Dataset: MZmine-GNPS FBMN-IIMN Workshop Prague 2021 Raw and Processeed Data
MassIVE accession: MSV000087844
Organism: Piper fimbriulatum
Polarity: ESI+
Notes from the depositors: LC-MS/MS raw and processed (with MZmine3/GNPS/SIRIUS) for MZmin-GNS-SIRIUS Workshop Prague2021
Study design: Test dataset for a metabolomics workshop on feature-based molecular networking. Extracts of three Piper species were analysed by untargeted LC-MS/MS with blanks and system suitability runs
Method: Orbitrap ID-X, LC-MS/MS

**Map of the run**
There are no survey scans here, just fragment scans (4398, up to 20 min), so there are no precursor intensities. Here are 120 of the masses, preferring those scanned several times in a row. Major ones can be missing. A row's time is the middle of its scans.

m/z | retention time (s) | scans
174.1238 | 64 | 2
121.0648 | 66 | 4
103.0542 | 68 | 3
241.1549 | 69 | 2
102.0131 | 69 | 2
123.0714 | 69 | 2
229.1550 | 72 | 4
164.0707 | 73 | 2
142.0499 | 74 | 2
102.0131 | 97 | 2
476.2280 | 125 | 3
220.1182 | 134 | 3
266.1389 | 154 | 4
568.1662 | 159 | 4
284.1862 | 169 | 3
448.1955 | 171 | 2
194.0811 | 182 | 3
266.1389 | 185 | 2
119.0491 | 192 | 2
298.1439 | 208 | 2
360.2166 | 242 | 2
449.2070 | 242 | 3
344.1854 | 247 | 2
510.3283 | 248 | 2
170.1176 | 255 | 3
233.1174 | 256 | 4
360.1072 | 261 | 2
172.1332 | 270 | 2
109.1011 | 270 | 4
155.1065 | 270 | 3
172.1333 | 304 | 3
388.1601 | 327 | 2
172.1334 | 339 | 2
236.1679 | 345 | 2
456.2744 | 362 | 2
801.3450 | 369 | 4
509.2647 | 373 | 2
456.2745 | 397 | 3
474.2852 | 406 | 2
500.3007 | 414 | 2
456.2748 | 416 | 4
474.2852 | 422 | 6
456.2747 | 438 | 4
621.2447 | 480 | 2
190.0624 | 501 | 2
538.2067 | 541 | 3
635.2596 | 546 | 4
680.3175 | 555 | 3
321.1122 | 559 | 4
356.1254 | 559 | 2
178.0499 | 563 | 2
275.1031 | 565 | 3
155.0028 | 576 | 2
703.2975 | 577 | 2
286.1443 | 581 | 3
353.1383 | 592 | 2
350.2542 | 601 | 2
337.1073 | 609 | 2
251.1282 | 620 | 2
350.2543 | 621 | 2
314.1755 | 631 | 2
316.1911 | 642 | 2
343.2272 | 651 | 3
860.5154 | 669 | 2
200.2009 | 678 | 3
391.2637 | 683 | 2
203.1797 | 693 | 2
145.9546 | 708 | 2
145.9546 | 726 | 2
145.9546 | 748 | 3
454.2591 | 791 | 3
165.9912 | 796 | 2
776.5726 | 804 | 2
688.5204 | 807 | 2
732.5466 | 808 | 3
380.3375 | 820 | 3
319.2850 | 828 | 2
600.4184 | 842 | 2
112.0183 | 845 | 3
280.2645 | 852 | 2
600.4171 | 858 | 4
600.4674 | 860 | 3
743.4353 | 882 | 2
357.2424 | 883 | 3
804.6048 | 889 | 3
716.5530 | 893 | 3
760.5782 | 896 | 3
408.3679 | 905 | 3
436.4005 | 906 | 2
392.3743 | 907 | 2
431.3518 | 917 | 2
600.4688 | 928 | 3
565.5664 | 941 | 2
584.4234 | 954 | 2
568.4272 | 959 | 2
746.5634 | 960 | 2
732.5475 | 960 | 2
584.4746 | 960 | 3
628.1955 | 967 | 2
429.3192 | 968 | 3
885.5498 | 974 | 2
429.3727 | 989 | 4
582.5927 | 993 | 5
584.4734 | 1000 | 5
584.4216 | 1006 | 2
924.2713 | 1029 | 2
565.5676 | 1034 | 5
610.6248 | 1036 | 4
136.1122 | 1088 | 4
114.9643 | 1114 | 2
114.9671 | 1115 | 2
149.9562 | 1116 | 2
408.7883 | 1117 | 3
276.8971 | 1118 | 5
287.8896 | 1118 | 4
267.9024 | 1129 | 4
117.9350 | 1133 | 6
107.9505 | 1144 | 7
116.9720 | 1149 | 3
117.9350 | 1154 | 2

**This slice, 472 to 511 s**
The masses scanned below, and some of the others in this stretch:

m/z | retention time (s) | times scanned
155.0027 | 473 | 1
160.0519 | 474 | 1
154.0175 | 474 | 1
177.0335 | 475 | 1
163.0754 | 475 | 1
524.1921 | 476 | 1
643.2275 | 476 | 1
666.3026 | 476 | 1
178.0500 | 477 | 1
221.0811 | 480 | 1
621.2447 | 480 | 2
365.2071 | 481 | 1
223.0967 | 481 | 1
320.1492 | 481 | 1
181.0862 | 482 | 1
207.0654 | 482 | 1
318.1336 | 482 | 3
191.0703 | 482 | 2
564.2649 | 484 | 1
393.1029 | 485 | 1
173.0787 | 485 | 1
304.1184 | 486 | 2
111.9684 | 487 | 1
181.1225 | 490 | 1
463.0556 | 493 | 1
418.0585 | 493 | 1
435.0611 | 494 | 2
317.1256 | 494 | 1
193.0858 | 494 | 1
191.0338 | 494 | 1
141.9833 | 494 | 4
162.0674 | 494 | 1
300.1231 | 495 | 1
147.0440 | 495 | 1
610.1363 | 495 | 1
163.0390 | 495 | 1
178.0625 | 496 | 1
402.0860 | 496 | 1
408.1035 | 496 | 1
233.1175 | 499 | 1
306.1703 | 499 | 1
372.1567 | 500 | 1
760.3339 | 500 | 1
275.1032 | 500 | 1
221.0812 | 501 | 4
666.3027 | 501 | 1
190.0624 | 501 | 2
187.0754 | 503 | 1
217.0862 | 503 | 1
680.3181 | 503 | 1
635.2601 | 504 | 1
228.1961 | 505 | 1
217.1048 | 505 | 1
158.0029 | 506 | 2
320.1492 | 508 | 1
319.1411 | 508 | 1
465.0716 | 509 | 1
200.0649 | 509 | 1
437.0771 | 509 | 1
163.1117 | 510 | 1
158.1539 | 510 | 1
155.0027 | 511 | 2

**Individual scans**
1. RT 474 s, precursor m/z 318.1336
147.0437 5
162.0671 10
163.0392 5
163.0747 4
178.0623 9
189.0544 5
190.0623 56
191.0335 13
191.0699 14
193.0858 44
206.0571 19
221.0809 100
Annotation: Putatively Piperlongumine (C17H19NO5, [M+H]+): COc1cc(C=CC(=O)N2CCC=CC2=O)cc(OC)c1OC. (Phenylpropanoids and polyketides > Cinnamic acids and derivatives).
Peak assignments:
- 147.0437 C9H7O2+ coumaroyl acylium
- 163.0392 C9H7O3+ caffeoyl acylium
- 163.0747 C10H11O2+
- 189.0544 C11H9O3+
- 190.0623 C11H10O3+•
- 191.0335 C10H7O4+
- 191.0699 C11H11O3+
- 193.0858 C11H13O3+
- 206.0571 C11H10O4+•
- 221.0809 C12H13O4+ loss of C5H7NO

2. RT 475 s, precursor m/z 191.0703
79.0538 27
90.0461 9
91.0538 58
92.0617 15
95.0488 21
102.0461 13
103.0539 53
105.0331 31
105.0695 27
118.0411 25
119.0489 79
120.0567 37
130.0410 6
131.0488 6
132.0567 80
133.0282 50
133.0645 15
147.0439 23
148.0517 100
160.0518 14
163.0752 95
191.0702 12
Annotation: 3,4-Dimethoxycinnamic acid, C11H12O4, [M+H-H2O]+, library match (level 2). SMILES COc1ccc(C=CC(=O)O)cc1OC. Class: Phenylpropanoids and polyketides > Cinnamic acids and derivatives.
Peak assignments:
- 79.0538 C6H7+
- 91.0538 C7H7+ benzyl/tropylium
- 92.0617 C7H8+•
- 95.0488 C6H7O+ loss of C5H4O2
- 102.0461 C8H6+•
- 103.0539 C8H7+ loss of C3H4O3
- 105.0331 C7H5O+ loss of C4H6O2
- 105.0695 C8H9+ loss of C3H2O3
- 118.0411 C8H6O+•
- 119.0489 C8H7O+ loss of C3H4O2
- 120.0567 C8H8O+•
- 131.0488 C9H7O+ loss of C2H4O2
- 132.0567 C9H8O+•
- 133.0282 C8H5O2+ loss of C3H6O
- 133.0645 C9H9O+ loss of C2H2O2
- 147.0439 C9H7O2+ coumaroyl acylium
- 148.0517 C9H8O2+•
- 160.0518 C10H8O2+•
- 163.0752 C10H11O2+ loss of CO
- 191.0702 C11H11O3+ precursor

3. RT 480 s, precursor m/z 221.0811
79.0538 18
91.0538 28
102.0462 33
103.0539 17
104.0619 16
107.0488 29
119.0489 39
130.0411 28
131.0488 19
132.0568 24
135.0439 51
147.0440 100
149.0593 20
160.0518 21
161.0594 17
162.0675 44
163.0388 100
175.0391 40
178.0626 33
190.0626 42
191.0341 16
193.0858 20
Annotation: Composition C12H13O4+; not identified further. (p = 1.00). Class: Cinnamic acids and derivatives. Possibly formed in the source.
Peak assignments:
- 79.0538 C6H7+
- 91.0538 C7H7+
- 102.0462 C8H6+•
- 103.0539 C8H7+
- 104.0619 C8H8+•
- 107.0488 C7H7O+
- 119.0489 C8H7O+
- 130.0411 C9H6O+•
- 131.0488 C9H7O+ loss of C3H6O3
- 132.0568 C9H8O+•
- 135.0439 C8H7O2+ loss of C4H6O2
- 147.0440 C9H7O2+ loss of C3H6O2
- 149.0593 C9H9O2+ loss of C3H4O2
- 160.0518 C10H8O2+•
- 161.0594 C10H9O2+ loss of C2H4O2
- 162.0675 C10H10O2+•
- 163.0388 C9H7O3+ loss of C3H6O
- 175.0391 C10H7O3+ loss of C2H6O
- 178.0626 C10H10O3+•
- 190.0626 C11H10O3+•
- 191.0341 C10H7O4+ loss of C2H6
- 193.0858 C11H13O3+ loss of CO

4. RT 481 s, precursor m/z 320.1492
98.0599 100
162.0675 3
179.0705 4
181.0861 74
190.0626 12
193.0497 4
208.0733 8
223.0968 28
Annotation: Ion C17H22NO5+, likely [M+H]+ of C17H21NO5; structure open. (p = 0.99). Class: Phenol ethers.
Peak assignments:
- 98.0599 C5H8NO+
- 179.0705 C10H11O3+
- 181.0861 C10H13O3+
- 190.0626 C11H10O3+•
- 193.0497 C10H9O4+
- 223.0968 C12H15O4+ loss of C5H7NO
Candidates for C17H21NO5 [M+H]+, with the chance of each:
- Dihydropiplartine, COc1cc(CCC(=O)N2CCC=CC2=O)cc(OC)c1OC 0.22
- COc1cc(CCC(=O)N2C=CC(=O)CC2)cc(OC)c1OC 0.08
- not listed 0.70

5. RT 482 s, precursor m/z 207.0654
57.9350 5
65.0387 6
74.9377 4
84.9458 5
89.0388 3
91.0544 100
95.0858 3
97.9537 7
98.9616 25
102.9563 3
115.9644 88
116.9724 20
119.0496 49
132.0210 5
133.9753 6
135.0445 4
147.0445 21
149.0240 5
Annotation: Composition C11H11O4+; not identified further. (p = 1.00).
Peak assignments:
- 65.0387 C5H5+
- 91.0544 C7H7+
- 119.0496 C8H7O+ loss of C3H4O3
- 135.0445 C8H7O2+ loss of C3H4O2
- 147.0445 C9H7O2+ loss of C2H4O2

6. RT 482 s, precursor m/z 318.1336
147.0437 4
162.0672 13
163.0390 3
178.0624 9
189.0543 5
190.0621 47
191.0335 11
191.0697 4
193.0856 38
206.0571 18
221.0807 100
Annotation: C17H19NO5, seen as [M+H]+. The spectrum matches Piperlongumine, O=C(C=Cc1cc(OC)c(OC)c(OC)c1)N1CCC=CC1=O (MSI level 2). Belongs to Phenylpropanoids and polyketides > Cinnamic acids and derivatives.
Peak assignments:
- 147.0437 C9H7O2+ coumaroyl acylium
- 162.0672 C10H10O2+•
- 163.0390 C9H7O3+ caffeoyl acylium
- 189.0543 C11H9O3+
- 190.0621 C11H10O3+•
- 191.0335 C10H7O4+
- 191.0697 C11H11O3+
- 193.0856 C11H13O3+
- 206.0571 C11H10O4+•
- 221.0807 C12H13O4+ loss of C5H7NO

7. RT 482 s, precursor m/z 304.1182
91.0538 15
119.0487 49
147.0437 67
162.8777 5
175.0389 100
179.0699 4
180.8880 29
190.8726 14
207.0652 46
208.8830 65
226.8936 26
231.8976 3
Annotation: Tentative composition C16H18NO5+. (p = 0.66).
Peak assignments:
- 91.0538 C7H7+
- 119.0487 C8H7O+
- 147.0437 C9H7O2+
- 175.0389 C10H7O3+
- 179.0699 C10H11O3+
- 207.0652 C11H11O4+ loss of C5H7NO

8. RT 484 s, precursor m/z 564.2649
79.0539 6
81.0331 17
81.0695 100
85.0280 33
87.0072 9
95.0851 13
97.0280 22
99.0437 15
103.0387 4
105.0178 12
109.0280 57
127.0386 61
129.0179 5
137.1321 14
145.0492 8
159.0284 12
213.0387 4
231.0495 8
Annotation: Ion C25H42NO13+, likely [M+NH4]+ of C25H38O13; structure open. (p = 0.99).
Peak assignments:
- 79.0539 C6H7+
- 81.0331 C5H5O+
- 81.0695 C6H9+
- 85.0280 C4H5O2+
- 87.0072 C3H3O3+
- 95.0851 C7H11+
- 97.0280 C5H5O2+
- 99.0437 C5H7O2+
- 103.0387 C4H7O3+
- 105.0178 C3H5O4+
- 109.0280 C6H5O2+
- 127.0386 C6H7O3+
- 129.0179 C5H5O4+
- 137.1321 C10H17+
- 145.0492 C6H9O4+
- 159.0284 C6H7O5+
- 231.0495 C9H11O7+

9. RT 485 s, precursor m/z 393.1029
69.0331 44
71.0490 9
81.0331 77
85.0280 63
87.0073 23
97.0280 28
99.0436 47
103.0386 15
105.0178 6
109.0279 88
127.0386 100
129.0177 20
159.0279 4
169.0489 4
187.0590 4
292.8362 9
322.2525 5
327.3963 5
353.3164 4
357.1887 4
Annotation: Composition C15H21O12+; not identified further. (p = 0.98).
Peak assignments:
- 69.0331 C4H5O+
- 71.0490 C4H7O+
- 81.0331 C5H5O+
- 85.0280 C4H5O2+
- 87.0073 C3H3O3+
- 97.0280 C5H5O2+
- 99.0436 C5H7O2+
- 103.0386 C4H7O3+
- 105.0178 C3H5O4+
- 109.0279 C6H5O2+
- 127.0386 C6H7O3+
- 129.0177 C5H5O4+
- 159.0279 C6H7O5+
- 169.0489 C8H9O4+

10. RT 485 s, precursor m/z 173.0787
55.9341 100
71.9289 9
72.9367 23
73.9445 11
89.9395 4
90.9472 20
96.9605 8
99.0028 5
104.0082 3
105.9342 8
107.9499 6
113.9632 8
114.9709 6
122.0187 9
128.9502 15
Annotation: Likely inorganic or metal-containing ion. (p = 0.80)

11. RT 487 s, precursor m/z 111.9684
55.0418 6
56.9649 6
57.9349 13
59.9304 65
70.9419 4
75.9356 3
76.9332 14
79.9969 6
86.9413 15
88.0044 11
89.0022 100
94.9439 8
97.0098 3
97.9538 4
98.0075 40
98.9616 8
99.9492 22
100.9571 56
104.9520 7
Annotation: Likely inorganic or metal-containing ion. (p = 0.80)

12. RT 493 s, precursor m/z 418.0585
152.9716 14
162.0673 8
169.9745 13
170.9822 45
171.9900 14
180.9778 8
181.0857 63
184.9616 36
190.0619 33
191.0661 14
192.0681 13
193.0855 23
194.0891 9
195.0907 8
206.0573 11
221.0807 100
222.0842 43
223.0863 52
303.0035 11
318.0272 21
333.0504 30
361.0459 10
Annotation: Probably not a sample metabolite as such: calcium adduct ion, CaC13H20N3O8S+. (p = 0.59)

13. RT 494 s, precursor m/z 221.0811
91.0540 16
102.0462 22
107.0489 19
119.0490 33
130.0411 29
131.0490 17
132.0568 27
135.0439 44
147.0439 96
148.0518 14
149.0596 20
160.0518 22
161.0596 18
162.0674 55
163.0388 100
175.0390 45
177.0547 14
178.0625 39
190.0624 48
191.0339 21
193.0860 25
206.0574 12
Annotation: Composition C12H13O4+; not identified further. (p = 1.00). Class: Cinnamic acids and derivatives. Possibly formed in the source.
Peak assignments:
- 91.0540 C7H7+
- 102.0462 C8H6+•
- 107.0489 C7H7O+
- 119.0490 C8H7O+
- 130.0411 C9H6O+•
- 131.0490 C9H7O+ loss of C3H6O3
- 132.0568 C9H8O+•
- 135.0439 C8H7O2+ loss of C4H6O2
- 147.0439 C9H7O2+ loss of C3H6O2
- 148.0518 C9H8O2+•
- 149.0596 C9H9O2+ loss of C3H4O2
- 160.0518 C10H8O2+•
- 161.0596 C10H9O2+ loss of C2H4O2
- 162.0674 C10H10O2+•
- 163.0388 C9H7O3+ loss of C3H6O
- 175.0390 C10H7O3+ loss of C2H6O
- 177.0547 C10H9O3+ loss of C2H4O
- 178.0625 C10H10O3+•
- 190.0624 C11H10O3+•
- 191.0339 C10H7O4+ loss of C2H6
- 193.0860 C11H13O3+ loss of CO
- 206.0574 C11H10O4+•

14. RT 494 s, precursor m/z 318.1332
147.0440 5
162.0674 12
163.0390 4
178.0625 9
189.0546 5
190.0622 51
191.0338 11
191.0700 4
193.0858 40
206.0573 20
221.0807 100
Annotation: [M+H]+ of Piperlongumine (C17H19NO5); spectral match. COc1cc(C=CC(=O)N2CCC=CC2=O)cc(OC)c1OC. (Phenylpropanoids and polyketides / Cinnamic acids and derivatives).
Peak assignments:
- 147.0440 C9H7O2+ coumaroyl acylium
- 162.0674 C10H10O2+•
- 163.0390 C9H7O3+ caffeoyl acylium
- 189.0546 C11H9O3+
- 190.0622 C11H10O3+•
- 191.0338 C10H7O4+
- 191.0700 C11H11O3+
- 193.0858 C11H13O3+
- 206.0573 C11H10O4+•
- 221.0807 C12H13O4+ loss of C5H7NO

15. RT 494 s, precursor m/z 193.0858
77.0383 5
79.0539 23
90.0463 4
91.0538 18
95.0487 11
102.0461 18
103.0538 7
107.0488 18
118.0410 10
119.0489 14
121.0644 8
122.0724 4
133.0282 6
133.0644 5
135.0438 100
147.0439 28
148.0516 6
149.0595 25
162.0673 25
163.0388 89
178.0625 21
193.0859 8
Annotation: Composition C11H13O3+; not identified further. (p = 1.00).
Peak assignments:
- 77.0383 C6H5+
- 79.0539 C6H7+
- 91.0538 C7H7+
- 95.0487 C6H7O+ loss of C5H6O2
- 102.0461 C8H6+•
- 103.0538 C8H7+ loss of C3H6O3
- 107.0488 C7H7O+ loss of C4H6O2
- 119.0489 C8H7O+ loss of C3H6O2
- 121.0644 C8H9O+ loss of C3H4O2
- 133.0282 C8H5O2+ loss of C3H8O
- 133.0644 C9H9O+ loss of C2H4O2
- 135.0438 C8H7O2+ loss of C3H6O
- 147.0439 C9H7O2+ loss of C2H6O
- 149.0595 C9H9O2+ loss of C2H4O
- 162.0673 C10H10O2+•
- 163.0388 C9H7O3+ loss of C2H6
- 178.0625 C10H10O3+•
- 193.0859 C11H13O3+ precursor

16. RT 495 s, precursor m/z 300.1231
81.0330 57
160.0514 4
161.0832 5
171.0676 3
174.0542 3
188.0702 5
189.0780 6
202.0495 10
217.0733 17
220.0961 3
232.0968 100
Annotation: Ion C17H18NO4+, likely [M+H]+ of C17H17NO4; structure open. (p = 0.96).
Peak assignments:
- 81.0330 C5H5O+
- 188.0702 C11H10NO2+
- 202.0495 C11H8NO3+ loss of C6H10O
- 217.0733 C12H11NO3+•
- 232.0968 C13H14NO3+ loss of C4H4O

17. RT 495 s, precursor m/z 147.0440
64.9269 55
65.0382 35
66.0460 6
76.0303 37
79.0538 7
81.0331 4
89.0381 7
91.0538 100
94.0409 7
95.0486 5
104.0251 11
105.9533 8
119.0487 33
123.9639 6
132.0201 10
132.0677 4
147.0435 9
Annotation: Composition C9H7O2+; not identified further. (p = 0.98).
Peak assignments:
- 65.0382 C5H5+ loss of C4H2O2
- 76.0303 C6H4+•
- 81.0331 C5H5O+ loss of C4H2O
- 89.0381 C7H5+ loss of C2H2O2
- 91.0538 C7H7+ loss of C2O2
- 104.0251 C7H4O+•
- 119.0487 C8H7O+ loss of CO
- 147.0435 C9H7O2+ precursor

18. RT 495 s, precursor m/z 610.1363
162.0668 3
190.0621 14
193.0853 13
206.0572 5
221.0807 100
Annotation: Tentative formulas, best first: C19H33NO19P+, score 0.13; C33H24NO11+, score 0.13.

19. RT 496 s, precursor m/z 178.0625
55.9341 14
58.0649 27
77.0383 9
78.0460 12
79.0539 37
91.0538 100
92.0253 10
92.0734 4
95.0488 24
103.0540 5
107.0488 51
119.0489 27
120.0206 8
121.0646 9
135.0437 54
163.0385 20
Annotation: Fragments with one fitting formula: 121.0646 C8H9O+, 107.0488 C7H7O+, 95.0488 C6H7O+, 79.0539 C6H7+, 77.0383 C6H5+, 58.0649 C3H8N+.

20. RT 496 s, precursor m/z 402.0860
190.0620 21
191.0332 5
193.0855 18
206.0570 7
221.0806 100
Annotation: Probably not a sample metabolite as such: calcium adduct ion, CaC18H20NO7+. (p = 0.55)

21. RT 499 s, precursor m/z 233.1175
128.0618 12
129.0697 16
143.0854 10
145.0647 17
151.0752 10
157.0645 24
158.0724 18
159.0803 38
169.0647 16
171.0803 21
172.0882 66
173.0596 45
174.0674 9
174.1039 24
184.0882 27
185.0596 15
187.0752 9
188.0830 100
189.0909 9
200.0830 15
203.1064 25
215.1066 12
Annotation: Composition C14H17O3+; not identified further. (p = 1.00).
Peak assignments:
- 128.0618 C10H8+•
- 129.0697 C10H9+
- 143.0854 C11H11+ loss of C3H6O3
- 145.0647 C10H9O+ loss of C4H8O2
- 151.0752 C9H11O2+ loss of C5H6O
- 157.0645 C11H9O+ loss of C3H8O2
- 158.0724 C11H10O+•
- 159.0803 C11H11O+ loss of C3H6O2
- 169.0647 C12H9O+
- 171.0803 C12H11O+ loss of C2H6O2
- 172.0882 C12H12O+•
- 173.0596 C11H9O2+ loss of C3H8O
- 174.1039 C12H14O+•
- 184.0882 C13H12O+•
- 185.0596 C12H9O2+
- 187.0752 C12H11O2+ loss of C2H6O
- 188.0830 C12H12O2+•
- 189.0909 C12H13O2+ loss of C2H4O
- 200.0830 C13H12O2+•
- 203.1064 C13H15O2+ loss of CH2O
- 215.1066 C14H15O2+ loss of H2O

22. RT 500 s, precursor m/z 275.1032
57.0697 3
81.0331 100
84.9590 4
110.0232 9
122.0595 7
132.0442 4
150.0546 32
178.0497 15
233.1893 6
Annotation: Ion C14H15N2O4+, likely [M+H]+ of C14H14N2O4; structure open. (p = 0.90).
Peak assignments:
- 81.0331 C5H5O+
- 110.0232 C5H4NO2+
- 122.0595 C7H8NO+
- 132.0442 C8H6NO+
- 150.0546 C8H8NO2+
- 178.0497 C9H8NO3+ loss of C5H7NO

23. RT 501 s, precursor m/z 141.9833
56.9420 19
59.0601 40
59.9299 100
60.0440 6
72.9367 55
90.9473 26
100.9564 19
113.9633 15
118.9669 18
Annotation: Likely inorganic or metal-containing ion. (p = 0.80)

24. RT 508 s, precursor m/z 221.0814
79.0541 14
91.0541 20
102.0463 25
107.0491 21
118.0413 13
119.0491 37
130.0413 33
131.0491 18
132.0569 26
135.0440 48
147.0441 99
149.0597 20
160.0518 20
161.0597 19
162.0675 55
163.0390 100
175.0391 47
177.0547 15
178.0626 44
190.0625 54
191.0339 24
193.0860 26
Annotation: Composition C12H13O4+; not identified further. (p = 1.00). Class: Cinnamic acids and derivatives.
Peak assignments:
- 79.0541 C6H7+
- 91.0541 C7H7+
- 102.0463 C8H6+•
- 107.0491 C7H7O+
- 118.0413 C8H6O+•
- 119.0491 C8H7O+
- 130.0413 C9H6O+•
- 131.0491 C9H7O+ loss of C3H6O3
- 132.0569 C9H8O+•
- 135.0440 C8H7O2+ loss of C4H6O2
- 147.0441 C9H7O2+ loss of C3H6O2
- 149.0597 C9H9O2+ loss of C3H4O2
- 160.0518 C10H8O2+•
- 161.0597 C10H9O2+ loss of C2H4O2
- 162.0675 C10H10O2+•
- 163.0390 C9H7O3+ loss of C3H6O
- 175.0391 C10H7O3+ loss of C2H6O
- 177.0547 C10H9O3+ loss of C2H4O
- 178.0626 C10H10O3+•
- 190.0625 C11H10O3+•
- 191.0339 C10H7O4+ loss of C2H6
- 193.0860 C11H13O3+ loss of CO

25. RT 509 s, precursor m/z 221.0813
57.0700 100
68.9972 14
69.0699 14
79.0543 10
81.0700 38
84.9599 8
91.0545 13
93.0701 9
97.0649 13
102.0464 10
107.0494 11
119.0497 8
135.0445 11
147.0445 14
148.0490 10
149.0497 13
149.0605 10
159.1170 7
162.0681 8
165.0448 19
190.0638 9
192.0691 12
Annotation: Composition C12H13O4+; not identified further. (p = 0.99).
Peak assignments:
- 57.0700 C4H9+
- 68.9972 C3HO2+
- 69.0699 C5H9+
- 79.0543 C6H7+
- 81.0700 C6H9+
- 91.0545 C7H7+
- 93.0701 C7H9+
- 97.0649 C6H9O+
- 102.0464 C8H6+•
- 107.0494 C7H7O+
- 119.0497 C8H7O+
- 135.0445 C8H7O2+ loss of C4H6O2
- 147.0445 C9H7O2+ loss of C3H6O2

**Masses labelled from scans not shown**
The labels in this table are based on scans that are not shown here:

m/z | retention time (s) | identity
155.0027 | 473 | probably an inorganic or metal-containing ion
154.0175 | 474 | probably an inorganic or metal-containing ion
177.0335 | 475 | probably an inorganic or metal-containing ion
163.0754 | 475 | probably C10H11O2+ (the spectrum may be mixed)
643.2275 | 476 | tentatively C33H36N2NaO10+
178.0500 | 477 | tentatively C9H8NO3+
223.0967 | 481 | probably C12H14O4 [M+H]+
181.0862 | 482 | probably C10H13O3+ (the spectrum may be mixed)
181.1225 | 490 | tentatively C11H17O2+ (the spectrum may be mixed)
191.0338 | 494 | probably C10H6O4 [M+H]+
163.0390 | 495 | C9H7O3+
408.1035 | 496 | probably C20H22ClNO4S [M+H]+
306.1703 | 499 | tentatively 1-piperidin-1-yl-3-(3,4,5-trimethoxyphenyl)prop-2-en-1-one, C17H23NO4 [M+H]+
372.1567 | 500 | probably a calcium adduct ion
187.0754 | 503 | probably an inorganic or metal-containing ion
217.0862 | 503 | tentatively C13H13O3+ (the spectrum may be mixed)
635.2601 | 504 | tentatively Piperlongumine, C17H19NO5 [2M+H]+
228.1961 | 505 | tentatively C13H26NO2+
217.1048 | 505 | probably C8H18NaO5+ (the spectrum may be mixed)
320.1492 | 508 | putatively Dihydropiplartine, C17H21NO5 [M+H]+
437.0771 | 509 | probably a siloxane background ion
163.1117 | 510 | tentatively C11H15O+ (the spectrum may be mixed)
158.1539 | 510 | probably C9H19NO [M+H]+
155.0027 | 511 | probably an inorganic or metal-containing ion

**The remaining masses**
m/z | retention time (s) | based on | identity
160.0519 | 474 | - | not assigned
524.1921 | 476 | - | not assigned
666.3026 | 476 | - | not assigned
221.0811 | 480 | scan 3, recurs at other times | C12H13O4+ (perhaps background, or a peak's tail)
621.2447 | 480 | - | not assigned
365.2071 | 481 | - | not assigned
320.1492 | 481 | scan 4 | probably C17H21NO5 [M+H]+
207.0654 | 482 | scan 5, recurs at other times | C11H11O4+ (perhaps background, or a peak's tail)
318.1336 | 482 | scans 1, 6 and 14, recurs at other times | putatively Piperlongumine, C17H19NO5 [M+H]+ (perhaps background, or a peak's tail)
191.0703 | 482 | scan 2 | putatively 3,4-Dimethoxycinnamic acid, C11H12O4 [M+H-H2O]+
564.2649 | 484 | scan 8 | probably C25H38O13 [M+NH4]+
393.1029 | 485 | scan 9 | C15H21O12+
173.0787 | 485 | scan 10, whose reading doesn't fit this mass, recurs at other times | not assigned (perhaps background, or a peak's tail)
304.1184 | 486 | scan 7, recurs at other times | tentatively C16H18NO5+ (perhaps background, or a peak's tail)
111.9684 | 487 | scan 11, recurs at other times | probably an inorganic or metal-containing ion (perhaps background, or a peak's tail)
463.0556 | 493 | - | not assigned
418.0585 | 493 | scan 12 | probably a calcium adduct ion
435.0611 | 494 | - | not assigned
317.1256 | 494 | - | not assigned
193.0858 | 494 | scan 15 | C11H13O3+
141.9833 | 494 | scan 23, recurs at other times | probably an inorganic or metal-containing ion (perhaps background, or a peak's tail)
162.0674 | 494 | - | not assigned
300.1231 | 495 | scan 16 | probably C17H17NO4 [M+H]+
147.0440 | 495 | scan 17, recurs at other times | C9H7O2+ (perhaps background, or a peak's tail)
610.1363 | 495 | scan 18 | not assigned
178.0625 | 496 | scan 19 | not assigned
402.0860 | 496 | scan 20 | probably a calcium adduct ion
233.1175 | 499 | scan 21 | C14H17O3+
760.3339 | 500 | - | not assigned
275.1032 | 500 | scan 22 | probably C14H14N2O4 [M+H]+
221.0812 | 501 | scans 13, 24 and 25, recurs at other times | C12H13O4+ (perhaps background, or a peak's tail)
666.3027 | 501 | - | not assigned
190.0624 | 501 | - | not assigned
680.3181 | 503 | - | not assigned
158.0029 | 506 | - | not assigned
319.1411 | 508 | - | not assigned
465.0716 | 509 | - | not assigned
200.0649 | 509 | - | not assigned